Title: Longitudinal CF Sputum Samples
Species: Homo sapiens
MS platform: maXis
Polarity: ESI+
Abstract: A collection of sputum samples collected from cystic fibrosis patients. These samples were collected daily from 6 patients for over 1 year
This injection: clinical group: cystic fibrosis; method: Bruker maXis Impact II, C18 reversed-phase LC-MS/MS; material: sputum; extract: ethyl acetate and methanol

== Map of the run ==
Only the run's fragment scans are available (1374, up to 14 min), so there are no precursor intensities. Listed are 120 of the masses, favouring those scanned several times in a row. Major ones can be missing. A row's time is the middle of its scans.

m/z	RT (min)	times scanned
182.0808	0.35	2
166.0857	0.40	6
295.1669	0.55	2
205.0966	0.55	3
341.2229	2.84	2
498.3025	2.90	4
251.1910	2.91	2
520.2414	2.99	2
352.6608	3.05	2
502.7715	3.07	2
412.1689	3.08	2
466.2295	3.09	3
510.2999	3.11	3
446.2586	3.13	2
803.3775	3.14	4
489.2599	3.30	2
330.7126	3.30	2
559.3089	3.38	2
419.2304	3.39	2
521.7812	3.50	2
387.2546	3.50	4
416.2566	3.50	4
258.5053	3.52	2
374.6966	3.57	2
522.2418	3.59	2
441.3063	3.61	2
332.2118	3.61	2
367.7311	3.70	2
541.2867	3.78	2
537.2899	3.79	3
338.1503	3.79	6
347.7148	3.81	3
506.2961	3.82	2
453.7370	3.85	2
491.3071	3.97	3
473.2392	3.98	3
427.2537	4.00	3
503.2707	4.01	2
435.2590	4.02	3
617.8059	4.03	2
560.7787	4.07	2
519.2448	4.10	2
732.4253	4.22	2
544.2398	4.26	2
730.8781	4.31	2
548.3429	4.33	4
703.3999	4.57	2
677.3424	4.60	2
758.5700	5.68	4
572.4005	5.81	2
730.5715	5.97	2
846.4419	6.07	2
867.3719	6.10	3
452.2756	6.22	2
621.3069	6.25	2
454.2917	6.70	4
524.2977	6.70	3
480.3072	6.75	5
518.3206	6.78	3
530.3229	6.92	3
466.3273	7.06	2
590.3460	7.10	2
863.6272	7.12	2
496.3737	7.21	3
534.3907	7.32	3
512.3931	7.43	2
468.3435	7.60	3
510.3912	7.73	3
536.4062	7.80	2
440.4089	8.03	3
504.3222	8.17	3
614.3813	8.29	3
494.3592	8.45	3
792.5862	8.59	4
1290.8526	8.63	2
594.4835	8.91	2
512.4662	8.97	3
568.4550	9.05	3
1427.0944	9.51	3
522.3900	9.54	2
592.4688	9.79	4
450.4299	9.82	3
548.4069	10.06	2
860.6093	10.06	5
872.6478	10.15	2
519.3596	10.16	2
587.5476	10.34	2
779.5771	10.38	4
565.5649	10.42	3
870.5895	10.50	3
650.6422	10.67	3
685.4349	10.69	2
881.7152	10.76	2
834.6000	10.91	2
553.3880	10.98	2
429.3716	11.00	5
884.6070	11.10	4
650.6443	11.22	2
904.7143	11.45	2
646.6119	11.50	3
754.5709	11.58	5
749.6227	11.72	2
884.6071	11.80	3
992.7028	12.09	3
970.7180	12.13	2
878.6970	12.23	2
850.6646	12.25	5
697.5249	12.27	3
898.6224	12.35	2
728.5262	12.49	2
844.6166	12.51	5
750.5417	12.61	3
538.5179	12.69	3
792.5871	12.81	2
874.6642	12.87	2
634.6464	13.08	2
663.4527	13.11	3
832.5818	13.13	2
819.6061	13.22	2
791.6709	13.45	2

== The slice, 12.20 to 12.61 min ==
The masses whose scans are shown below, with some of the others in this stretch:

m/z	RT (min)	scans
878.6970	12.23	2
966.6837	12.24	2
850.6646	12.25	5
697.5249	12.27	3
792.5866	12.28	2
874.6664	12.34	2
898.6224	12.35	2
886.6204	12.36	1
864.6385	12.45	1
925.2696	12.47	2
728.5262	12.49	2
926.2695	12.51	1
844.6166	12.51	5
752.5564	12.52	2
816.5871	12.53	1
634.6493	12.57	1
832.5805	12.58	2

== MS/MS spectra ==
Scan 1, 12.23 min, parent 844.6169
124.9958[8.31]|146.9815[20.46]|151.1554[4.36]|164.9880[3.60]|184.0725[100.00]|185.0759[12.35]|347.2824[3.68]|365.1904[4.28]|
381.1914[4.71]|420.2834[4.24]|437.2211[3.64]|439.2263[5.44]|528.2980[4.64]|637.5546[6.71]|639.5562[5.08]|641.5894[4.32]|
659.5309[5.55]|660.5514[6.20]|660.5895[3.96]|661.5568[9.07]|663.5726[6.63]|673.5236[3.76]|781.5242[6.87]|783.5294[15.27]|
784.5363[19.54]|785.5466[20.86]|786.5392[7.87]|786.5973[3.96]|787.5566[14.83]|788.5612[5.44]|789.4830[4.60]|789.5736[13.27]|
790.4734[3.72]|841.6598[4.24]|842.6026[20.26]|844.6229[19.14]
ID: Ion formula probably C48H88NNaO7P+.
Peak assignments:
146.9815: C2H5NaO4P+
420.2834: C19H44NNaO5P+
637.5546: C43H73O3+
786.5392: C44H78NNaO7P+ (loss of C4H10)
787.5566: C45H81NaO7P+ (loss of C3H7N)
789.5736: C45H83NaO7P+ (loss of C3H5N)
844.6229: precursor

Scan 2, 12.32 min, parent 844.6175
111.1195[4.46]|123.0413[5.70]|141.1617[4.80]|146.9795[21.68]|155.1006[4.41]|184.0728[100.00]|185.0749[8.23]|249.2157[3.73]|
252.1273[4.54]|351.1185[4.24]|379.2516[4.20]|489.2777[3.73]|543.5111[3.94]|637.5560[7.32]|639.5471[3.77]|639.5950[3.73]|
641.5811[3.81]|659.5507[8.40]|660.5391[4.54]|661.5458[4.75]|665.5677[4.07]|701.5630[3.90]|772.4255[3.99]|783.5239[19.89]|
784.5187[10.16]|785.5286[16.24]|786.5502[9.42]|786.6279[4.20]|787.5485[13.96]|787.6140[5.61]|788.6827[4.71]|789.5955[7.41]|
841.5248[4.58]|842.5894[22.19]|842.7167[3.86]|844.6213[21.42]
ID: Ion formula probably C50H87NO7P+. A better scan would help confirm this.
Peak assignments:
637.5560: C43H73O3+
787.5485: C46H78NO7P+•
844.6213: precursor

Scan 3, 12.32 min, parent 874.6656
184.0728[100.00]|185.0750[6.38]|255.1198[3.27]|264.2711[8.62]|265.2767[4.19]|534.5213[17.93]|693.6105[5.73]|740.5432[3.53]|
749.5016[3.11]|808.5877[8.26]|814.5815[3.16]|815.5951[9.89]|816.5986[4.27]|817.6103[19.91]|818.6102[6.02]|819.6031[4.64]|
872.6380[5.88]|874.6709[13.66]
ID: Likely the lipid PC O-44:7 (C52H92NO7P, [M+H]+).
Peak assignments:
534.5213: C35H68NO2+
815.5951: C49H84O7P+ (loss of C3H9N)
817.6103: C49H86O7P+ (loss of C3H7N)
874.6709: precursor

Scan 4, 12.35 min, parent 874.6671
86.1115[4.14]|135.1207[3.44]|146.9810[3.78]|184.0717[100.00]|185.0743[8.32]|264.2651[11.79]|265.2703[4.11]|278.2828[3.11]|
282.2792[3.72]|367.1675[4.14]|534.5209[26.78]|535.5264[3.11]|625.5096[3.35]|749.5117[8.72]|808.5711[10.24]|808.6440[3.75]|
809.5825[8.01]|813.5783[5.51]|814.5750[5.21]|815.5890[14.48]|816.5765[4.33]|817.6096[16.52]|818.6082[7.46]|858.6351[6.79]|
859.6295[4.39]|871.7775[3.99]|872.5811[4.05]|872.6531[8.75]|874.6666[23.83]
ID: Likely the lipid PC O-44:7 (C52H92NO7P, [M+H]+).
Peak assignments:
367.1675: C26H23O2+
534.5209: C35H68NO2+
817.6096: C49H86O7P+ (loss of C3H7N)
858.6351: C51H89NO7P+ (loss of CH4)
874.6666: precursor

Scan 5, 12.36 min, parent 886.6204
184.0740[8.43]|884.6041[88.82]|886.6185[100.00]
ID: The ion is C46H89NNaO13+. Another ion of the same compound would help confirm this.

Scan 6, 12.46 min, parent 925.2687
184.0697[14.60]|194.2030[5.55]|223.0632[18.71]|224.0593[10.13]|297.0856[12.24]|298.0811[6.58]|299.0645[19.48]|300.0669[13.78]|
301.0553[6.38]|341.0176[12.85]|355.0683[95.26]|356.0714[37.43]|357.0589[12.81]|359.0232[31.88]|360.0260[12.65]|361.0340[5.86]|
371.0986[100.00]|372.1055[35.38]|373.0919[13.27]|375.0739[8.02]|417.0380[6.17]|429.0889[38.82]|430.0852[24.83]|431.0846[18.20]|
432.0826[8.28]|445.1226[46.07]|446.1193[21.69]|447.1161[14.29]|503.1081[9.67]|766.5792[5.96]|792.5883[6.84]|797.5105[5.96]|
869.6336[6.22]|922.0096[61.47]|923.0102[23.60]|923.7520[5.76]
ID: Reads as siloxane background ion.

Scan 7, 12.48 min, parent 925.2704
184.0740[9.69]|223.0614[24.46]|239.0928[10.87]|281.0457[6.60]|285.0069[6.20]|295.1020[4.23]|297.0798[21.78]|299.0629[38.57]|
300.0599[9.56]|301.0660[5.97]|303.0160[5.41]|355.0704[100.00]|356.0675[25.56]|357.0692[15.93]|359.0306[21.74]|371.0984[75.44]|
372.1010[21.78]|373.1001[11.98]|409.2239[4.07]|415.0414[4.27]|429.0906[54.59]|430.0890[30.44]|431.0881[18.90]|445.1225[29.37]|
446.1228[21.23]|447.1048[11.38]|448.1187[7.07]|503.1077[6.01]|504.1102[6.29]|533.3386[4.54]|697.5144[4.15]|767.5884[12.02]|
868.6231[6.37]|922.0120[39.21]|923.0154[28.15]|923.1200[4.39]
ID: Reads as siloxane background ion.

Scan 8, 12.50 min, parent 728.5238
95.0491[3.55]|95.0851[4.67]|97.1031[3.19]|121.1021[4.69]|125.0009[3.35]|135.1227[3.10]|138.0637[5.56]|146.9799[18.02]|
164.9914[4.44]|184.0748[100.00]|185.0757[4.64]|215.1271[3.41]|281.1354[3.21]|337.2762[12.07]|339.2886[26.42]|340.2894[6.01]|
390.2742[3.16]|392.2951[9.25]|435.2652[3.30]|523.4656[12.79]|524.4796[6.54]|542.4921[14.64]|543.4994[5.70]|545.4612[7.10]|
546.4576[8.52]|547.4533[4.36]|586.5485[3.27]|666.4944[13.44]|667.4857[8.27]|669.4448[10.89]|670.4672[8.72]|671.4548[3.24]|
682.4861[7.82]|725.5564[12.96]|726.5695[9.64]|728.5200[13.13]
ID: C40H75NO8P+; most likely C40H74NO8P as [M+H]+. No structure assigned. A better scan would help confirm this.
Peak assignments:
95.0851: C7H11+
337.2762: C24H35N+•
339.2886: C21H39O3+
392.2951: C27H38NO+
524.4796: C36H62NO+
542.4921: C36H64NO2+
669.4448: C37H66O8P+ (loss of C3H9N)
728.5200: precursor

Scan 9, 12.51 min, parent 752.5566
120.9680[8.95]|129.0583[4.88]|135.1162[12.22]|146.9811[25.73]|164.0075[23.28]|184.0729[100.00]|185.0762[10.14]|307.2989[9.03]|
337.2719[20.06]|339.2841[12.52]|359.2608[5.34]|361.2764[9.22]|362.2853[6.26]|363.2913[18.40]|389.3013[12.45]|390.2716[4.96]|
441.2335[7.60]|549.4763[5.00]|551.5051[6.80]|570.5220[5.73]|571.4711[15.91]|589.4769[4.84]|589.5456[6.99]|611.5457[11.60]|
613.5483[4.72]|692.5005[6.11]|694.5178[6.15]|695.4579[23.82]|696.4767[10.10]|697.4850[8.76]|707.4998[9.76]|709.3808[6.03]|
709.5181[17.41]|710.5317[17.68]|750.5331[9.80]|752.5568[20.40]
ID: Ion formula probably C43H79NO7P+.
Peak assignments:
120.9680: C2H2O4P+
135.1162: C10H15+
307.2989: C21H39O+
337.2719: C21H37O3+
363.2913: C26H37N+•
570.5220: C38H68NO2+
571.4711: C37H63O4+
692.5005: C40H71NO6P+ (loss of C3H8O)
707.4998: C41H72O7P+ (loss of C2H7N)
752.5568: precursor

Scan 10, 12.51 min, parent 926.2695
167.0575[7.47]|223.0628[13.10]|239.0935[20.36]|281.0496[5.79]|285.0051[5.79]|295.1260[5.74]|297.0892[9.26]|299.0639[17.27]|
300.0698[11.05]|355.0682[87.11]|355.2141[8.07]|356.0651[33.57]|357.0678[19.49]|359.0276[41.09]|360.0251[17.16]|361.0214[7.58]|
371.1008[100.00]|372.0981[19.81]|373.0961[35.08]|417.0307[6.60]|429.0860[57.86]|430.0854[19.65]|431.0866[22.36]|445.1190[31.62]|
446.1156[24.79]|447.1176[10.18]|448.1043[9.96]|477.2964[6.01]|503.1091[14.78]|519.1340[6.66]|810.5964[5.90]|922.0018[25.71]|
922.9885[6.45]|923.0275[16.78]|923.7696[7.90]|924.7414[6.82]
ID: Reads as siloxane background ion.

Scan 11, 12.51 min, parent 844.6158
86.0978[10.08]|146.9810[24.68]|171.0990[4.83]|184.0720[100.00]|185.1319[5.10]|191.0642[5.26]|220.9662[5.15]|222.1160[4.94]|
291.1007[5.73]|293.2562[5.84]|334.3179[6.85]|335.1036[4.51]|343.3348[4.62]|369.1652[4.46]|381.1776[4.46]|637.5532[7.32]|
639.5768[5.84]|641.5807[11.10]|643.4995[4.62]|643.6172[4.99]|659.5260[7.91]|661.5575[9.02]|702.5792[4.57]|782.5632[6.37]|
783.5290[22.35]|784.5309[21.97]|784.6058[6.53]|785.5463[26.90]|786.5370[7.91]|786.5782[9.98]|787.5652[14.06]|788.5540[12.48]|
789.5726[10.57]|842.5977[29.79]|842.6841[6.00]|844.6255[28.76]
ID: Ion formula probably C50H87NO7P+. A better scan would help confirm this.

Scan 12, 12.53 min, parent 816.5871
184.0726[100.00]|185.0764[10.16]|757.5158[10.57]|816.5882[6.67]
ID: Ion formula probably C46H84NNaO7P+. Likely class: Glycerophospholipids.

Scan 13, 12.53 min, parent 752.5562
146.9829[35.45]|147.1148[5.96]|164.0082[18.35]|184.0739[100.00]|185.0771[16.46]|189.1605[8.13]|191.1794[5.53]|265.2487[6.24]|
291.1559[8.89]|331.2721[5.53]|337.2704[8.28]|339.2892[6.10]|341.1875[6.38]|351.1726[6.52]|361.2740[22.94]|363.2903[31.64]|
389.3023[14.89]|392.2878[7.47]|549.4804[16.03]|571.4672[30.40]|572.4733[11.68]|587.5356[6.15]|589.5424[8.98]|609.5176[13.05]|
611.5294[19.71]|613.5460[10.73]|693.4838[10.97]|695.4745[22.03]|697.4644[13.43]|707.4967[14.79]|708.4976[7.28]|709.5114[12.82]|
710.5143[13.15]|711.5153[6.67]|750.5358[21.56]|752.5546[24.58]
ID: Ion formula probably C43H79NO7P+.

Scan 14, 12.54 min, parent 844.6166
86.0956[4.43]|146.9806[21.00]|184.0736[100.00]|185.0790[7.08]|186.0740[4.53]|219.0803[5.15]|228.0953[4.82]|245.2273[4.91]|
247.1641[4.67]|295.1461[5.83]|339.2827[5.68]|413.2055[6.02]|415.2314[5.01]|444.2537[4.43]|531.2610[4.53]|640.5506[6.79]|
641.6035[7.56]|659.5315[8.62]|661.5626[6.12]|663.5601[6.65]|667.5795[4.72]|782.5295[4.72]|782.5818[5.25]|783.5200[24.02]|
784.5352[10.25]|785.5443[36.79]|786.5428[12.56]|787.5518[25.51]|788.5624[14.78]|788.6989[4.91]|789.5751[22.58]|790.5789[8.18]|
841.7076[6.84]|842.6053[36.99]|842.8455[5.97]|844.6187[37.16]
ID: Ion formula probably C50H87NO7P+. A better scan would help confirm this.
Peak assignments:
86.0956: C5H12N+
219.0803: C16H11O+
295.1461: C16H24O3P+
444.2537: C29H34NO3+
782.5818: C48H81NO5P+ (loss of C2H6O2)
784.5352: C47H77O7P+•
785.5443: C47H78O7P+ (loss of C3H9N)
786.5428: C46H77NO7P+ (loss of C4H10)
787.5518: C46H78NO7P+•
789.5751: C47H82O7P+ (loss of C3H5N)
844.6187: precursor

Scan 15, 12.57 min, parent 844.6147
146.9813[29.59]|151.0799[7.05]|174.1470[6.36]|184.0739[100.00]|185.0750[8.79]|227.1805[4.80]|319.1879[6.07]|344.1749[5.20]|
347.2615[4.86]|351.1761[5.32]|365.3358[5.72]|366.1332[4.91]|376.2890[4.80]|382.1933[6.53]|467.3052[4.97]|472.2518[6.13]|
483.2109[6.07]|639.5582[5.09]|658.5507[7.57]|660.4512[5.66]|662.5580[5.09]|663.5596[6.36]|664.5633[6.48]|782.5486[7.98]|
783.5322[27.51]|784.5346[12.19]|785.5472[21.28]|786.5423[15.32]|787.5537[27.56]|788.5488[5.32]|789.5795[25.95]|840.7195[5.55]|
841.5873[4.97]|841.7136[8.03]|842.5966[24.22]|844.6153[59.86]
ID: Ion formula probably C48H88NNaO7P+. Another ion of the same compound would help confirm this.

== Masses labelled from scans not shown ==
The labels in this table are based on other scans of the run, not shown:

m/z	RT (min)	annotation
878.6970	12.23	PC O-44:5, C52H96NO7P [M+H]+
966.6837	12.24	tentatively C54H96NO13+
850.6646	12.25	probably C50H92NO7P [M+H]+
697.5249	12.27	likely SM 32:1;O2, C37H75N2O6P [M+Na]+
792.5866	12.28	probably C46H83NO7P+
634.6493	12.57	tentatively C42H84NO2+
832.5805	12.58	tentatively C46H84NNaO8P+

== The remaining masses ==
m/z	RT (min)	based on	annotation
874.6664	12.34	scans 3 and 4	likely PC O-44:7, C52H92NO7P [M+H]+
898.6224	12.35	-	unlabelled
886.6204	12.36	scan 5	probably C46H89NNaO13+
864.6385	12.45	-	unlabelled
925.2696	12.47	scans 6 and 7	probably a siloxane background ion
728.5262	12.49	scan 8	probably C40H74NO8P [M+H]+
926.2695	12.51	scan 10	probably a siloxane background ion
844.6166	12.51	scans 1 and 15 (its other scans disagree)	tentatively C48H88NNaO7P+
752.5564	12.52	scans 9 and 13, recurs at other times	tentatively C43H79NO7P+ (perhaps background, or a peak's tail)
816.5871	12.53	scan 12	tentatively C46H84NNaO7P+